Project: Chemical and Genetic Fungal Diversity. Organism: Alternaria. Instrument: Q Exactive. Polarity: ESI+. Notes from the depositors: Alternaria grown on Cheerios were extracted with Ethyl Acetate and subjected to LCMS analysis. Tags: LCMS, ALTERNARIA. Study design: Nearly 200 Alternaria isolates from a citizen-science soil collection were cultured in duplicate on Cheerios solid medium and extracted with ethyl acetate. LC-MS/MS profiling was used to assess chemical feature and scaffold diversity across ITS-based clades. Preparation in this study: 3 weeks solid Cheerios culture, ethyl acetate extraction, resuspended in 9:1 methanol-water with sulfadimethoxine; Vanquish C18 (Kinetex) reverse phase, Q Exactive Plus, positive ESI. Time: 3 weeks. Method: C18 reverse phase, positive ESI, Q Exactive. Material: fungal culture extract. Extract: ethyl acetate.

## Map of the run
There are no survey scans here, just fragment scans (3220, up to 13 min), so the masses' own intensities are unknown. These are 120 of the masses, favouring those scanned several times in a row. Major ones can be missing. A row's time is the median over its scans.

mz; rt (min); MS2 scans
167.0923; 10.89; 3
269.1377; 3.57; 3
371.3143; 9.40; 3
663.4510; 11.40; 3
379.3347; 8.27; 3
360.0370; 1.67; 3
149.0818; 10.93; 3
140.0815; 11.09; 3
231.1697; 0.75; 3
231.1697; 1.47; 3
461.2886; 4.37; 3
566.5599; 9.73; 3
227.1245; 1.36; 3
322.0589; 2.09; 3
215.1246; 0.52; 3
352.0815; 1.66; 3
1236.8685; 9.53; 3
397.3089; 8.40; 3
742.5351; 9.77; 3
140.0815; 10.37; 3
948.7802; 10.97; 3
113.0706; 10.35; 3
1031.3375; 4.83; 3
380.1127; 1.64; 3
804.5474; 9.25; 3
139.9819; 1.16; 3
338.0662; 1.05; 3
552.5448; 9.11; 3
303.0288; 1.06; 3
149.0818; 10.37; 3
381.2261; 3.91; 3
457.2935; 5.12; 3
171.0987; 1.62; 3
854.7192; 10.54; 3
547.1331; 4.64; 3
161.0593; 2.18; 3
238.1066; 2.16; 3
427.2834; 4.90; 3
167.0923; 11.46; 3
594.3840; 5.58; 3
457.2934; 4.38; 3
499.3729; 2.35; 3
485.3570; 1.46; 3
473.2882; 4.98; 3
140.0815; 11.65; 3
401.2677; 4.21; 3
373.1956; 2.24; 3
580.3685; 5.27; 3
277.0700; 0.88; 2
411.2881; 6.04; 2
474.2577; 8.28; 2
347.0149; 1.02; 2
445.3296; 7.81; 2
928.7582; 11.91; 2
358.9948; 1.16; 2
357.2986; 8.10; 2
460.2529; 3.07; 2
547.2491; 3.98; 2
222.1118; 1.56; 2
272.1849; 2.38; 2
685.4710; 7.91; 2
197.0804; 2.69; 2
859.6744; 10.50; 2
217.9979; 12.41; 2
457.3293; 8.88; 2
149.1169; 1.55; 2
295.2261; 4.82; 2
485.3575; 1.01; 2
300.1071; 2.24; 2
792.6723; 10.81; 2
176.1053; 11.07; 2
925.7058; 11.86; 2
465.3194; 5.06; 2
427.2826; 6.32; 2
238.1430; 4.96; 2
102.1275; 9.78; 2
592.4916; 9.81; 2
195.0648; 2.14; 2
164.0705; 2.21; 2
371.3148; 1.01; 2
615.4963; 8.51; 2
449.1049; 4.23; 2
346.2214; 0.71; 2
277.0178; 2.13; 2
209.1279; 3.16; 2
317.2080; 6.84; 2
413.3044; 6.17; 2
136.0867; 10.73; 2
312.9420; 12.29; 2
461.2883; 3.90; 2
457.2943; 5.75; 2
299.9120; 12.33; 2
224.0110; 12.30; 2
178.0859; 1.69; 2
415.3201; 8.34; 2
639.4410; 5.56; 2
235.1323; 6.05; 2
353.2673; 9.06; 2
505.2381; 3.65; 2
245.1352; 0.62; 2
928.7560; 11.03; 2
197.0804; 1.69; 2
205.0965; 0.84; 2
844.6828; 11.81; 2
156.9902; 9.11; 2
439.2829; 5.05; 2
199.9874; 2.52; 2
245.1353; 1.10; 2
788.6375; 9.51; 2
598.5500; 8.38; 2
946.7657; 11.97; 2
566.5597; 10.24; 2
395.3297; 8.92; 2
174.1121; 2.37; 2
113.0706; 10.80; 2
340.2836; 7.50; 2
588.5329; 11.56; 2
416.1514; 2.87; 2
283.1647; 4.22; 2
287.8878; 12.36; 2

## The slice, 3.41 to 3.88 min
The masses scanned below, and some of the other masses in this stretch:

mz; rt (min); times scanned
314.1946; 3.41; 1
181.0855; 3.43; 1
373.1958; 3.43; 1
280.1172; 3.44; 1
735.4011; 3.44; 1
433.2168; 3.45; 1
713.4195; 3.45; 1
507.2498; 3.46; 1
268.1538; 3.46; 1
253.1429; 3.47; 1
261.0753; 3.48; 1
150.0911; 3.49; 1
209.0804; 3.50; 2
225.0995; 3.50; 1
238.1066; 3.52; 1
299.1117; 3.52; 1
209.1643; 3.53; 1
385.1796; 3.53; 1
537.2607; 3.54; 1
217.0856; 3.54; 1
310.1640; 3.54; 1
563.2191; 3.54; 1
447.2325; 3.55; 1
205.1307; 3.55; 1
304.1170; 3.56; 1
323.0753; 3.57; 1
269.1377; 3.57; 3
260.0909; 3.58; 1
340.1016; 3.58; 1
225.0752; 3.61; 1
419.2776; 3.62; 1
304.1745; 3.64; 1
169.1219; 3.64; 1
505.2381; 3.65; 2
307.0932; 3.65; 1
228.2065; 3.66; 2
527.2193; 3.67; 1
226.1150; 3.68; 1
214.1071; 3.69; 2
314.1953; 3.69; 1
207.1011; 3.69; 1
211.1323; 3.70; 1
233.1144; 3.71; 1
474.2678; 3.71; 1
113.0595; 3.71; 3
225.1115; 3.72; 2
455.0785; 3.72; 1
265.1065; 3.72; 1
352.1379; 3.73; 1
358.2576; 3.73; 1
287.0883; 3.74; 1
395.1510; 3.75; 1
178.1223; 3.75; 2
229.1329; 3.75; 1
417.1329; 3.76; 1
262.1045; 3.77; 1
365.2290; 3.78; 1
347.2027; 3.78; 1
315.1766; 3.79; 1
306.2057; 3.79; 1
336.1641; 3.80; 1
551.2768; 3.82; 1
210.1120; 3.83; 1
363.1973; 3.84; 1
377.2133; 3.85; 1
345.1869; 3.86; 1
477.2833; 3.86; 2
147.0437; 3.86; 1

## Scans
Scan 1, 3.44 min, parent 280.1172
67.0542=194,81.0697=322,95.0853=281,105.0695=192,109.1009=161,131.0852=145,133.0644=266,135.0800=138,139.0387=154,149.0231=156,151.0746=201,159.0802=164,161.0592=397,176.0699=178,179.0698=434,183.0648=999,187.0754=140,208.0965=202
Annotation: Likely formula C14H17NO5 ([M+H]+, ion C14H18NO5+). Estimated probability 0.74.
Peaks: m/z 208.0965 C11H14NO3+; m/z 187.0754 C12H11O2+; m/z 183.0648 C9H11O4+; m/z 179.0698 C10H11O3+; m/z 176.0699 C10H10NO2+; m/z 161.0592 C10H9O2+; m/z 159.0802 C11H11O+; m/z 151.0746 C9H11O2+; m/z 149.0231 C8H5O3+; m/z 139.0387 C7H7O3+; m/z 135.0800 C9H11O+; m/z 133.0644 C9H9O+; m/z 131.0852 C10H11+; m/z 109.1009 C8H13+; m/z 105.0695 C8H9+; m/z 95.0853 C7H11+; m/z 81.0697 C6H9+; m/z 67.0542 C5H7+
Possible structures for C14H17NO5 [M+H]+ (probability): C=C1C(O)C2(C(=O)N1OC)C(=CCC)C=CC(=O)C2O (0.43); CCC=C1C=CC(=O)C(O)C12C(=O)N(OC)C1(C)OC21 (0.07); other (0.50)

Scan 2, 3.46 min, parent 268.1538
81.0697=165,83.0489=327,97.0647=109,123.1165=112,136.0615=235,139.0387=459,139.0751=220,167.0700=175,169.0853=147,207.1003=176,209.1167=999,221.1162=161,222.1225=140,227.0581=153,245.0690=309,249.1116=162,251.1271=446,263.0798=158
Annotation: Likely formula C14H18O4 ([M+NH4]+, ion C14H22NO4+). Estimated probability 0.98.
Peaks: m/z 251.1271 C14H19O4+; m/z 221.1162 C13H17O3+; m/z 209.1167 C12H17O3+; m/z 207.1003 C12H15O3+; m/z 169.0853 C9H13O3+; m/z 167.0700 C9H11O3+; m/z 139.0751 C8H11O2+; m/z 139.0387 C7H7O3+; m/z 123.1165 C9H15+; m/z 97.0647 C6H9O+; m/z 83.0489 C5H7O+; m/z 81.0697 C6H9+

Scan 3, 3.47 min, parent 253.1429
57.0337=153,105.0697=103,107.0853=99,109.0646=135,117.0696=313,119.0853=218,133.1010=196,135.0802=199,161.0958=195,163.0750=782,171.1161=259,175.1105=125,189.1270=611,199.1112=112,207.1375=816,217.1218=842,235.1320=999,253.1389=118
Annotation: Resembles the [M+H]+ spectrum of 9a-hydroxy-3,4a,5-trimethyl-5,6,7,8,8a,9-hexahydro-4H-benzo[f][1]benzofuran-2-one (CC1=C2CC3(C)C(C)CCCC3CC2(O)OC1=O, m/z 251.1642); the precursor differs by +O -CH2. Ion C14H21O4+, neutral C14H20O4. Treat the relationship as a lead only.
Peaks: m/z 235.1320 C14H19O3+; m/z 217.1218 C14H17O2+; m/z 207.1375 C13H19O2+; m/z 199.1112 C14H15O+; m/z 189.1270 C13H17O+; m/z 163.0750 C10H11O2+; m/z 161.0958 C11H13O+; m/z 135.0802 C9H11O+; m/z 133.1010 C10H13+; m/z 119.0853 C9H11+; m/z 117.0696 C9H9+; m/z 109.0646 C7H9O+; m/z 107.0853 C8H11+; m/z 105.0697 C8H9+

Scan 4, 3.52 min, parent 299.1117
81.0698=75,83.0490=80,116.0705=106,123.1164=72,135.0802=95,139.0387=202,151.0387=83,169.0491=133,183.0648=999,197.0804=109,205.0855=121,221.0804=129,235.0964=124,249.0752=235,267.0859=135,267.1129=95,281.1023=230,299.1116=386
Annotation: Likely formula C14H18O7 ([M+H]+, ion C14H19O7+). Estimated probability 0.96.
Peaks: m/z 299.1116 C14H19O7+ (precursor); m/z 267.0859 C13H15O6+; m/z 249.0752 C13H13O5+; m/z 235.0964 C13H15O4+; m/z 221.0804 C12H13O4+; m/z 205.0855 C12H13O3+; m/z 197.0804 C10H13O4+; m/z 183.0648 C9H11O4+; m/z 169.0491 C8H9O4+; m/z 151.0387 C8H7O3+; m/z 139.0387 C7H7O3+; m/z 135.0802 C9H11O+; m/z 123.1164 C9H15+; m/z 83.0490 C5H7O+; m/z 81.0698 C6H9+

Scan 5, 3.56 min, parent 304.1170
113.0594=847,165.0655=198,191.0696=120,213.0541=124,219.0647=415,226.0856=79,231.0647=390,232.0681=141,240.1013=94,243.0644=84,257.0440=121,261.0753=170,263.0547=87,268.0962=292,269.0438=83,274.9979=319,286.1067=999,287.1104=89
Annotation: Likely formula C16H17NO5 ([M+H]+, ion C16H18NO5+). Estimated probability 0.85.
Peaks: m/z 286.1067 C16H16NO4+; m/z 268.0962 C16H14NO3+; m/z 261.0753 C14H13O5+; m/z 243.0644 C14H11O4+; m/z 240.1013 C15H14NO2+; m/z 231.0647 C13H11O4+; m/z 226.0856 C14H12NO2+; m/z 219.0647 C12H11O4+; m/z 213.0541 C13H9O3+; m/z 191.0696 C11H11O3+; m/z 113.0594 C6H9O2+

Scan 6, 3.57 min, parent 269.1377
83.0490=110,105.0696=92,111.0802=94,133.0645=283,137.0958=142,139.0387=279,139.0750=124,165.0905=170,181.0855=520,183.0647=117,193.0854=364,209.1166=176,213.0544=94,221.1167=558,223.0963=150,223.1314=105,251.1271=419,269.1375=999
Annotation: Ion formula C14H21O5+; adduct and structure open. Estimated probability 1.00. Likely class: Pyrans.
Peaks: m/z 269.1375 C14H21O5+ (precursor); m/z 251.1271 C14H19O4+; m/z 223.1314 C13H19O3+; m/z 223.0963 C12H15O4+; m/z 221.1167 C13H17O3+; m/z 209.1166 C12H17O3+; m/z 193.0854 C11H13O3+; m/z 183.0647 C9H11O4+; m/z 181.0855 C10H13O3+; m/z 165.0905 C10H13O2+; m/z 139.0750 C8H11O2+; m/z 139.0387 C7H7O3+; m/z 137.0958 C9H13O+; m/z 133.0645 C9H9O+; m/z 111.0802 C7H11O+; m/z 105.0696 C8H9+; m/z 83.0490 C5H7O+

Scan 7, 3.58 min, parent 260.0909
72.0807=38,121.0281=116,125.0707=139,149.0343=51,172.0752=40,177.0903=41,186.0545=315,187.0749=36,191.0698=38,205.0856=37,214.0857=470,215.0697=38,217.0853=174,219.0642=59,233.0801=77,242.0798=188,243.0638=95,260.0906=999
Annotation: Likely formula C14H13NO4 ([M+H]+, ion C14H14NO4+). Estimated probability 0.79.
Peaks: m/z 260.0906 C14H14NO4+ (precursor); m/z 243.0638 C14H11O4+; m/z 242.0798 C14H12NO3+; m/z 233.0801 C13H13O4+; m/z 219.0642 C12H11O4+; m/z 217.0853 C13H13O3+; m/z 215.0697 C13H11O3+; m/z 214.0857 C13H12NO2+; m/z 205.0856 C12H13O3+; m/z 191.0698 C11H11O3+; m/z 187.0749 C12H11O2+; m/z 186.0545 C11H8NO2+; m/z 177.0903 C11H13O2+; m/z 172.0752 C11H10NO+; m/z 121.0281 C7H5O2+

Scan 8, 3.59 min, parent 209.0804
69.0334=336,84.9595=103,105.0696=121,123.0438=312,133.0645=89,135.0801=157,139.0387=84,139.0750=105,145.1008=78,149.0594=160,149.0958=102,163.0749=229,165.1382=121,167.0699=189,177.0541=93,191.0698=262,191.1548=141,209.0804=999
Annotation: Formula only (level 4): ion C11H13O4+; adduct uncertain.
Peaks: m/z 209.0804 C11H13O4+ (precursor); m/z 191.0698 C11H11O3+; m/z 177.0541 C10H9O3+; m/z 167.0699 C9H11O3+; m/z 163.0749 C10H11O2+; m/z 149.0594 C9H9O2+; m/z 139.0750 C8H11O2+; m/z 139.0387 C7H7O3+; m/z 135.0801 C9H11O+; m/z 133.0645 C9H9O+; m/z 123.0438 C7H7O2+; m/z 105.0696 C8H9+; m/z 69.0334 C4H5O+

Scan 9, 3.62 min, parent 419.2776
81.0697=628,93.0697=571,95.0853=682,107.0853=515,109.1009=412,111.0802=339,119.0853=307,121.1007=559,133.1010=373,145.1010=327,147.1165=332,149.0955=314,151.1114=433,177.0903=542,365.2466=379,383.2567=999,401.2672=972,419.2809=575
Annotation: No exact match. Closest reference: terpestacin, CC1=CCC2(C)C(=O)C(=O)C(=C(C)CO)C2CCC(C)C(O)CCC(C)=CCC1 ([M+H]+ 403.2843), shifted by +15.9949 (+O). Likely C25H38O5, observed as [M+H]+. The scaffold is a hypothesis.
Peaks: m/z 419.2809 C25H39O5+ (precursor); m/z 401.2672 C25H37O4+; m/z 383.2567 C25H35O3+; m/z 177.0903 C11H13O2+; m/z 151.1114 C10H15O+; m/z 149.0955 C10H13O+; m/z 147.1165 C11H15+; m/z 145.1010 C11H13+; m/z 133.1010 C10H13+; m/z 119.0853 C9H11+; m/z 111.0802 C7H11O+; m/z 109.1009 C8H13+; m/z 107.0853 C8H11+; m/z 95.0853 C7H11+; m/z 93.0697 C7H9+; m/z 81.0697 C6H9+

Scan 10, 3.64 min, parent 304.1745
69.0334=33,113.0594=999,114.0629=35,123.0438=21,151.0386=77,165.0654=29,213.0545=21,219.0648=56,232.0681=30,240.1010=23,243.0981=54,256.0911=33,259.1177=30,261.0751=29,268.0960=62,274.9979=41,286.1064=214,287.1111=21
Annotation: Likely formula C14H22O6 ([M+NH4]+, ion C14H26NO6+). Estimated probability 0.78.
Peaks: m/z 151.0386 C8H7O3+; m/z 113.0594 C6H9O2+
Possible structures for C14H22O6 [M+NH4]+ (probability): C=C(C)C(=O)OCCOCCOCCOC(=O)C(=C)C (0.48); other (0.52)

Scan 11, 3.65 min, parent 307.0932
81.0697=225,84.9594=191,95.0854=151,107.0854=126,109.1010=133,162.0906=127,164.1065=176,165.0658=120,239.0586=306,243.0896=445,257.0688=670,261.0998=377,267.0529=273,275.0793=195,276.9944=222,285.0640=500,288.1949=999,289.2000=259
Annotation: Ion formula C14H20KO5+; adduct and structure open. Another ion of the same compound would help confirm this. Much of the strong signal is not assigned to this ion.

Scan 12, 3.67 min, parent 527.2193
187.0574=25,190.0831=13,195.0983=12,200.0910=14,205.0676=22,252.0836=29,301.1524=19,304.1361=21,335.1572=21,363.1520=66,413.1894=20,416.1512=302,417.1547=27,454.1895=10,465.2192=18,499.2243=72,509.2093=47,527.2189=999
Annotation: Best ion formula, uncertain: C22H36N2NaO11+. Estimated probability 0.51.
Peaks: m/z 527.2189 C22H36N2NaO11+ (precursor); m/z 509.2093 C22H34N2NaO10+; m/z 499.2243 C21H36N2NaO10+; m/z 465.2192 C21H34N2NaO8+; m/z 416.1512 C16H27NNaO10+; m/z 363.1520 C16H24N2NaO6+; m/z 335.1572 C15H24N2NaO5+; m/z 304.1361 C11H23NNaO7+; m/z 301.1524 C15H22N2NaO3+; m/z 252.0836 C10H15NNaO5+; m/z 205.0676 C6H14NaO6+; m/z 200.0910 C9H14NO4+; m/z 190.0831 C9H13NNaO2+; m/z 187.0574 C6H12NaO5+

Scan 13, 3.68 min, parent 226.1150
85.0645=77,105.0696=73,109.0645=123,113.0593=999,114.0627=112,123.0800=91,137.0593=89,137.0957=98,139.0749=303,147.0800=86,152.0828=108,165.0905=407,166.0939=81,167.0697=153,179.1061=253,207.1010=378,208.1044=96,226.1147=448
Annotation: Likely formula C12H16O4 ([M+H]+, ion C12H17O4+). The selected precursor is its M+1 isotope peak. Estimated probability 0.90.

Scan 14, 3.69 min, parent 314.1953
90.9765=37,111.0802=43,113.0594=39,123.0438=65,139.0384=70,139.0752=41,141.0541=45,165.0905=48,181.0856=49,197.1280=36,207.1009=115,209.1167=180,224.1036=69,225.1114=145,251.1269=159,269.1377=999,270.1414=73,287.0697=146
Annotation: Ion formula C16H28NO5+; adduct and structure open. Estimated probability 0.96.
Peaks: m/z 269.1377 C14H21O5+; m/z 251.1269 C14H19O4+; m/z 225.1114 C12H17O4+; m/z 209.1167 C12H17O3+; m/z 181.0856 C10H13O3+; m/z 165.0905 C10H13O2+; m/z 141.0541 C7H9O3+; m/z 139.0752 C8H11O2+; m/z 139.0384 C7H7O3+; m/z 123.0438 C7H7O2+; m/z 111.0802 C7H11O+

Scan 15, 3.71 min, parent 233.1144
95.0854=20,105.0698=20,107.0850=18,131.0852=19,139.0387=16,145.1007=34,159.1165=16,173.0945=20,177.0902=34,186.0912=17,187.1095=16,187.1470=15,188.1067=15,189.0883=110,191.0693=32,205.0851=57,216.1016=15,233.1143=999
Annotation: Neutral losses: CH2O2 to 187.1095, C2H4O2 to 173.0945. Fragments with one fitting formula: 139.0387 C7H7O3+, 107.0850 C8H11+, 105.0698 C8H9+, 95.0854 C7H11+.

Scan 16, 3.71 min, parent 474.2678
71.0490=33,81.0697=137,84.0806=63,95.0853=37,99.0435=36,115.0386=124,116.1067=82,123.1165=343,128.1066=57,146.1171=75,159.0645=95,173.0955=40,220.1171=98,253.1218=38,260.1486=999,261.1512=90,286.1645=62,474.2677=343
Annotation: Likely formula C23H39NO9 ([M+H]+, ion C23H40NO9+). Estimated probability 0.91. Likely class: Carboxylic acids and derivatives.
Peaks: m/z 474.2677 C23H40NO9+ (precursor); m/z 286.1645 C14H24NO5+; m/z 260.1486 C12H22NO5+; m/z 220.1171 C9H18NO5+; m/z 173.0955 C12H13O+; m/z 159.0645 C7H11O4+; m/z 146.1171 C7H16NO2+; m/z 128.1066 C7H14NO+; m/z 123.1165 C9H15+; m/z 116.1067 C6H14NO+; m/z 115.0386 C5H7O3+; m/z 84.0806 C5H10N+; m/z 81.0697 C6H9+
Possible structures for C23H39NO9 [M+H]+ (probability): COC(=O)CCC(=O)OCCOCCN1C(C)(C)CC(OC(=O)CCC(=O)OC)CC1(C)C (in silico) (0.22); other (0.78)

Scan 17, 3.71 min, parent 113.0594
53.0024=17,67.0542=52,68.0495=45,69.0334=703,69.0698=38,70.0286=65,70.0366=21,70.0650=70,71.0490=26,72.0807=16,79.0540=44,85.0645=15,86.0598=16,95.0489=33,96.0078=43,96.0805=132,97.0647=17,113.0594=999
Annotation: Ion formula C6H9O2+; adduct and structure open. Estimated probability 1.00.
Peaks: m/z 113.0594 C6H9O2+ (precursor); m/z 95.0489 C6H7O+; m/z 69.0698 C5H9+; m/z 69.0334 C4H5O+; m/z 67.0542 C5H7+
Possible structures for C6H10O3 [M+H-H2O]+ (probability): (Hydroxyethyl)methacrylate, C=C(C)C(=O)OCCO (0.39); other (0.61)

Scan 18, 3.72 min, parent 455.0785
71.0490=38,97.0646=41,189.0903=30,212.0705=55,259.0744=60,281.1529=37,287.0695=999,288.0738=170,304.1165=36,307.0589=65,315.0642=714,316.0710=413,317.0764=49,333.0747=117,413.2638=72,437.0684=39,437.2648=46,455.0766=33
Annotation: Not annotated.

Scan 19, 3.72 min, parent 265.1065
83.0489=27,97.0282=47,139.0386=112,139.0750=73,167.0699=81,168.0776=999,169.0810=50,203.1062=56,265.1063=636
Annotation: Ion formula C14H17O5+; adduct and structure open. Estimated probability 0.99. Likely class: Pyrans.
Peaks: m/z 265.1063 C14H17O5+ (precursor); m/z 203.1062 C13H15O2+; m/z 168.0776 C9H12O3+•; m/z 167.0699 C9H11O3+; m/z 139.0750 C8H11O2+; m/z 139.0386 C7H7O3+; m/z 97.0282 C5H5O2+

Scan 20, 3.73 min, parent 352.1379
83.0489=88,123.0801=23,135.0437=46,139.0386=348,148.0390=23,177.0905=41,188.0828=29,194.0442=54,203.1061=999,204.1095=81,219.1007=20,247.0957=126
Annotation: Best ion formula, uncertain: C17H22NO7+. Estimated probability 0.89.
Peaks: m/z 247.0957 C14H15O4+; m/z 203.1061 C13H15O2+; m/z 194.0442 C9H8NO4+; m/z 177.0905 C11H13O2+; m/z 139.0386 C7H7O3+; m/z 135.0437 C8H7O2+; m/z 83.0489 C5H7O+

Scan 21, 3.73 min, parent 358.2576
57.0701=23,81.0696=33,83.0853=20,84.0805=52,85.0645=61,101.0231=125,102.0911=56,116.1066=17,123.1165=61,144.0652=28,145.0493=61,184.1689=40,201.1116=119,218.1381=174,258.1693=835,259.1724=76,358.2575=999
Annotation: Likely formula C19H35NO5 ([M+H]+, ion C19H36NO5+). Estimated probability 0.99.
Peaks: m/z 358.2575 C19H36NO5+ (precursor); m/z 258.1693 C13H24NO4+; m/z 218.1381 C10H20NO4+; m/z 201.1116 C10H17O4+; m/z 184.1689 C11H22NO+; m/z 145.0493 C6H9O4+; m/z 123.1165 C9H15+; m/z 102.0911 C5H12NO+; m/z 101.0231 C4H5O3+; m/z 85.0645 C5H9O+; m/z 84.0805 C5H10N+
Possible structures for C19H35NO5 [M+H]+ (probability): CCCCOC(=O)CCC(=O)OCCN1C(C)(C)CC(O)CC1(C)C (in silico) (0.20); CC(C)COC(=O)CCC(=O)OCCN1C(C)(C)CC(O)CC1(C)C (in silico) (0.03); other (0.77)

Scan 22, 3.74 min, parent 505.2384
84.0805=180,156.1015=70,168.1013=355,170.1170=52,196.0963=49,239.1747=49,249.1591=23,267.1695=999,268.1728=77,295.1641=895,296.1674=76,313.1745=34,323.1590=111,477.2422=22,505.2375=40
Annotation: Candidate ion formulas, none certain: C23H41N2O6S2+, score 0.71. Top candidate: [M+H]+ of C23H40N2O6S2. Assuming C23H41N2O6S2+: fragments: 295.1641 C15H23N2O4+, 267.1695 C14H23N2O3+, 239.1747 C13H23N2O2+, 196.0963 C10H14NO3+, 170.1170 C9H16NO2+, 168.1013 C9H14NO2+, 156.1015 C8H14NO2+, 84.0805 C5H10N+.

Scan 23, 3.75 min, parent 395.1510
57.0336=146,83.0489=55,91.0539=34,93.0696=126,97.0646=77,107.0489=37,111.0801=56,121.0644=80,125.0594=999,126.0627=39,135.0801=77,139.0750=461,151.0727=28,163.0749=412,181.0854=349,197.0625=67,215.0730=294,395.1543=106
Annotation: Best ion formula, uncertain: C20H27O6S+. Another ion of the same compound would help confirm this. Estimated probability 0.74.
Peaks: m/z 395.1543 C20H27O6S+ (precursor); m/z 215.0730 C10H15O3S+; m/z 197.0625 C10H13O2S+; m/z 181.0854 C10H13O3+; m/z 163.0749 C10H11O2+; m/z 139.0750 C8H11O2+; m/z 135.0801 C9H11O+; m/z 125.0594 C7H9O2+; m/z 121.0644 C8H9O+; m/z 111.0801 C7H11O+; m/z 97.0646 C6H9O+; m/z 93.0696 C7H9+; m/z 83.0489 C5H7O+; m/z 57.0336 C3H5O+

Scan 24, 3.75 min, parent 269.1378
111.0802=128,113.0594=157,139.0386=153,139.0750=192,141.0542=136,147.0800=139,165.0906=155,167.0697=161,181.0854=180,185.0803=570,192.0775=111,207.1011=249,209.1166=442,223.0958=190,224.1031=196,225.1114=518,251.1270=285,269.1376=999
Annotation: Ion formula C14H21O5+; adduct and structure open. Estimated probability 0.99.
Peaks: m/z 269.1376 C14H21O5+ (precursor); m/z 251.1270 C14H19O4+; m/z 225.1114 C12H17O4+; m/z 224.1031 C12H16O4+•; m/z 223.0958 C12H15O4+; m/z 209.1166 C12H17O3+; m/z 207.1011 C12H15O3+; m/z 192.0775 C11H12O3+•; m/z 185.0803 C9H13O4+; m/z 181.0854 C10H13O3+; m/z 167.0697 C9H11O3+; m/z 165.0906 C10H13O2+; m/z 147.0800 C10H11O+; m/z 141.0542 C7H9O3+; m/z 139.0750 C8H11O2+; m/z 139.0386 C7H7O3+; m/z 113.0594 C6H9O2+; m/z 111.0802 C7H11O+

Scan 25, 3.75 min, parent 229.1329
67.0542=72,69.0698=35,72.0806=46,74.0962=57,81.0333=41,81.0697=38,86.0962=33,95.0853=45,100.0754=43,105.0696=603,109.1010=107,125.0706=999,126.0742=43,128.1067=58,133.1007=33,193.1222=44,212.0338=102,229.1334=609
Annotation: Likely formula C14H16N2O ([M+H]+, ion C14H17N2O+). Estimated probability 0.83.
Peaks: m/z 229.1334 C14H17N2O+ (precursor); m/z 125.0706 C6H9N2O+; m/z 109.1010 C8H13+; m/z 105.0696 C8H9+; m/z 100.0754 C5H10NO+; m/z 95.0853 C7H11+; m/z 81.0333 C5H5O+; m/z 74.0962 C4H12N+; m/z 72.0806 C4H10N+; m/z 67.0542 C5H7+

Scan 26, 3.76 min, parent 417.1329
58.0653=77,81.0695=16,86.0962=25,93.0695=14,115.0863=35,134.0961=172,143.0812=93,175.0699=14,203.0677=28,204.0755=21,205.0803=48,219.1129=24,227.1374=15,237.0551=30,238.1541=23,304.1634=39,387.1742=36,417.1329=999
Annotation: Fragments with one fitting formula: 143.0812 C6H11N2O2+, 134.0961 C9H12N+, 115.0863 C5H11N2O+, 93.0695 C7H9+, 86.0962 C5H12N+, 81.0695 C6H9+, 58.0653 C3H8N+. Candidate ion formulas, none certain: C18H21N6O4S+, score 0.41.

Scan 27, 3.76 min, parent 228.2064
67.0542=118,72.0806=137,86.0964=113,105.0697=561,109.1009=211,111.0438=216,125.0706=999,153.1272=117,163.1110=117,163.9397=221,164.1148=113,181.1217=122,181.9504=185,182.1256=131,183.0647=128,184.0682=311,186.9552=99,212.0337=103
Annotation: Best ion formula, uncertain: C12H26N3O+. The call may need more than this one scan. Estimated probability 0.80.
Peaks: m/z 153.1272 C10H17O+; m/z 125.0706 C6H9N2O+; m/z 109.1009 C8H13+; m/z 105.0697 C8H9+; m/z 86.0964 C5H12N+; m/z 72.0806 C4H10N+; m/z 67.0542 C5H7+

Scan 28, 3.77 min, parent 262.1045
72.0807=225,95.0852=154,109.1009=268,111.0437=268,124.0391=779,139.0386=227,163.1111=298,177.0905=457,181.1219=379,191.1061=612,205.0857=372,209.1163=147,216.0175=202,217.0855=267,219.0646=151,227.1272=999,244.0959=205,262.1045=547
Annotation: Best ion formula, uncertain: C12H17NNaO4+. A better scan would help confirm this. Estimated probability 0.81.
Peaks: m/z 262.1045 C12H17NNaO4+ (precursor); m/z 209.1163 C12H17O3+; m/z 205.0857 C12H13O3+; m/z 191.1061 C12H15O2+; m/z 181.1219 C11H17O2+; m/z 177.0905 C11H13O2+; m/z 163.1111 C11H15O+; m/z 139.0386 C7H7O3+; m/z 124.0391 C6H6NO2+; m/z 111.0437 C6H7O2+; m/z 109.1009 C8H13+; m/z 95.0852 C7H11+; m/z 72.0807 C4H10N+
Possible structures for C12H17NO4 [M+Na]+ (probability): Methyldopate, CCOC(=O)C(C)(N)Cc1ccc(O)c(O)c1 (0.19); other (0.81)

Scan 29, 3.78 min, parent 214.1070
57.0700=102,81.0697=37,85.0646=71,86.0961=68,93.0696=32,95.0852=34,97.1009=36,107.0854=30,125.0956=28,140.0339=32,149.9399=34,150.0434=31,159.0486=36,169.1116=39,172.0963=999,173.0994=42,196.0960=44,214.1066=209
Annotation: Ion formula C10H16NO4+; adduct and structure open. Estimated probability 1.00.
Peaks: m/z 214.1066 C10H16NO4+ (precursor); m/z 196.0960 C10H14NO3+; m/z 172.0963 C8H14NO3+; m/z 86.0961 C5H12N+; m/z 85.0646 C5H9O+; m/z 57.0700 C4H9+

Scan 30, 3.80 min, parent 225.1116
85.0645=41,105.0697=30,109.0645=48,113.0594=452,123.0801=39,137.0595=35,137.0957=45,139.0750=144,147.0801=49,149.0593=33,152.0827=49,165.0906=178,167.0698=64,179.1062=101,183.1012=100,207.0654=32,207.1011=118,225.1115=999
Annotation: Ion formula C12H17O4+; adduct and structure open. Estimated probability 1.00.
Peaks: m/z 225.1115 C12H17O4+ (precursor); m/z 207.1011 C12H15O3+; m/z 183.1012 C10H15O3+; m/z 179.1062 C11H15O2+; m/z 167.0698 C9H11O3+; m/z 165.0906 C10H13O2+; m/z 152.0827 C9H12O2+•; m/z 149.0593 C9H9O2+; m/z 147.0801 C10H11O+; m/z 139.0750 C8H11O2+; m/z 137.0957 C9H13O+; m/z 137.0595 C8H9O2+; m/z 123.0801 C8H11O+; m/z 113.0594 C6H9O2+; m/z 109.0645 C7H9O+; m/z 105.0697 C8H9+; m/z 85.0645 C5H9O+

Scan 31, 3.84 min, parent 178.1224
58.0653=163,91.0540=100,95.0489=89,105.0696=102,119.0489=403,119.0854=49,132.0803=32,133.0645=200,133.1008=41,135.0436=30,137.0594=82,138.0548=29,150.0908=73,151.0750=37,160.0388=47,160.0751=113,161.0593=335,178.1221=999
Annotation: Ion formula C11H16NO+; adduct and structure open. Estimated probability 0.96.
Peaks: m/z 178.1221 C11H16NO+ (precursor); m/z 150.0908 C9H12NO+; m/z 133.1008 C10H13+; m/z 133.0645 C9H9O+; m/z 132.0803 C9H10N+; m/z 119.0854 C9H11+; m/z 119.0489 C8H7O+; m/z 105.0696 C8H9+; m/z 95.0489 C6H7O+; m/z 91.0540 C7H7+; m/z 58.0653 C3H8N+
Possible structures for C11H16NO [M]+ (probability): (2-formylphenyl)methyl-trimethylazanium, C[N+](C)(C)Cc1ccccc1C=O (0.25); trimethyl(phenacyl)azanium, C[N+](C)(C)CC(=O)c1ccccc1 (0.04); (3-formylphenyl)methyl-trimethylazanium, C[N+](C)(C)Cc1cccc(C=O)c1 (0.03); other (0.68)

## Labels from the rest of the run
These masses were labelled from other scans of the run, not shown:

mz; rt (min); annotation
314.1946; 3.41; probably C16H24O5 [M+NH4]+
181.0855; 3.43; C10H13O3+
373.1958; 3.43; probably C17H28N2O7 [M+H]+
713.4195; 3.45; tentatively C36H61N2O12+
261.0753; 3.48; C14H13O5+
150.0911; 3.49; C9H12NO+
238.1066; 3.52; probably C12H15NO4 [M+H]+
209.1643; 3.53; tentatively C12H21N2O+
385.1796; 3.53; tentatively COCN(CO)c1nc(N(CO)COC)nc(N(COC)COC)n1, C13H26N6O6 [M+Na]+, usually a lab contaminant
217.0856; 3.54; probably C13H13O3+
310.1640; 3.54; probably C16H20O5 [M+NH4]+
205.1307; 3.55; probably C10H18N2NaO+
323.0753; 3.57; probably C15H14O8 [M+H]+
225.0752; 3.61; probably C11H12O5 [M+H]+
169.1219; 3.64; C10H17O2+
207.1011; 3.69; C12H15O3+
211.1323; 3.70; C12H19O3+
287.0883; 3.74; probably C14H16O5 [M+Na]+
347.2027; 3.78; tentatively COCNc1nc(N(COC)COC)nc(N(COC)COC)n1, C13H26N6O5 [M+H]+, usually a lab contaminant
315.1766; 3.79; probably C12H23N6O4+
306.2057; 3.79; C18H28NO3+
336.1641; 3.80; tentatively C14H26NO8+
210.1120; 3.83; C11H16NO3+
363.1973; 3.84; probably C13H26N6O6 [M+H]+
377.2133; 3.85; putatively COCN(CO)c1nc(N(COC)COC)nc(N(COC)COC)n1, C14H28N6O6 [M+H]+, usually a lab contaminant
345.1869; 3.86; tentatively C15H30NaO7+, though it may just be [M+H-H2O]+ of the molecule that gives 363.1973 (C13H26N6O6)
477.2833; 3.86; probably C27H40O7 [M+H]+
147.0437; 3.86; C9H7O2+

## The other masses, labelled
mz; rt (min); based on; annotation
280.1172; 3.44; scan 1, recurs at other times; probably C14H17NO5 [M+H]+ (perhaps background, or a peak's tail)
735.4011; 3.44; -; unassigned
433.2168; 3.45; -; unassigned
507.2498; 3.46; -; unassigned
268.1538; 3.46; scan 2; probably C14H18O4 [M+NH4]+
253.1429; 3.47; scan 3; probably C14H20O4 [M+H]+
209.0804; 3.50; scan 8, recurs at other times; C11H13O4+ (perhaps background, or a peak's tail)
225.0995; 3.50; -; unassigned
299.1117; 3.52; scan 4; probably C14H18O7 [M+H]+
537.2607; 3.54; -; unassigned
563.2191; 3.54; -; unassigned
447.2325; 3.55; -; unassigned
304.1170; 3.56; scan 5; probably C16H17NO5 [M+H]+
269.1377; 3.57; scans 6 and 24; C14H21O5+
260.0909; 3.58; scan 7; probably C14H13NO4 [M+H]+
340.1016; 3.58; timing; probably [M+NH4]+ of the molecule that gives 323.0753 (C15H14O8)
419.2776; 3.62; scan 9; probably C25H38O5 [M+H]+
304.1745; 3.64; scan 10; probably C14H22O6 [M+NH4]+
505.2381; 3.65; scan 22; unassigned
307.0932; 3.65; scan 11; probably C14H20KO5+ (the spectrum may be mixed)
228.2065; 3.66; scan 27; tentatively C12H26N3O+
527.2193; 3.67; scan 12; tentatively C22H36N2NaO11+
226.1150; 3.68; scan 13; perhaps an isotope peak of C12H17O4+
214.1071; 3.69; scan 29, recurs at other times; C10H16NO4+ (perhaps background, or a peak's tail)
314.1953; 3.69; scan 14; C16H28NO5+
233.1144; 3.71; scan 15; unassigned
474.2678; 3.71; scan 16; probably C23H39NO9 [M+H]+
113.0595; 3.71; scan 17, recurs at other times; C6H9O2+ (perhaps background, or a peak's tail)
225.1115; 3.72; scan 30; C12H17O4+
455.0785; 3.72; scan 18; unassigned
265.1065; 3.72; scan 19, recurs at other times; C14H17O5+ (perhaps background, or a peak's tail)
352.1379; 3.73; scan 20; tentatively C17H22NO7+
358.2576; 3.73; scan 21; probably C19H35NO5 [M+H]+
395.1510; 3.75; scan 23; tentatively C20H27O6S+
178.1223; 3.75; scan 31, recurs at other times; C11H16NO+ (perhaps background, or a peak's tail)
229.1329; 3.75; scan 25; probably C14H16N2O [M+H]+
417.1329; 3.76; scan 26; unassigned
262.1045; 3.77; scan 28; tentatively C12H17NNaO4+
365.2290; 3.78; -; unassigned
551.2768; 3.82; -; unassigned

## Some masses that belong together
- At 3.57 min, 2 masses probably come from one molecule, C15H14O8: 323.0753 [M+H]+ and 340.1016 [M+NH4]+.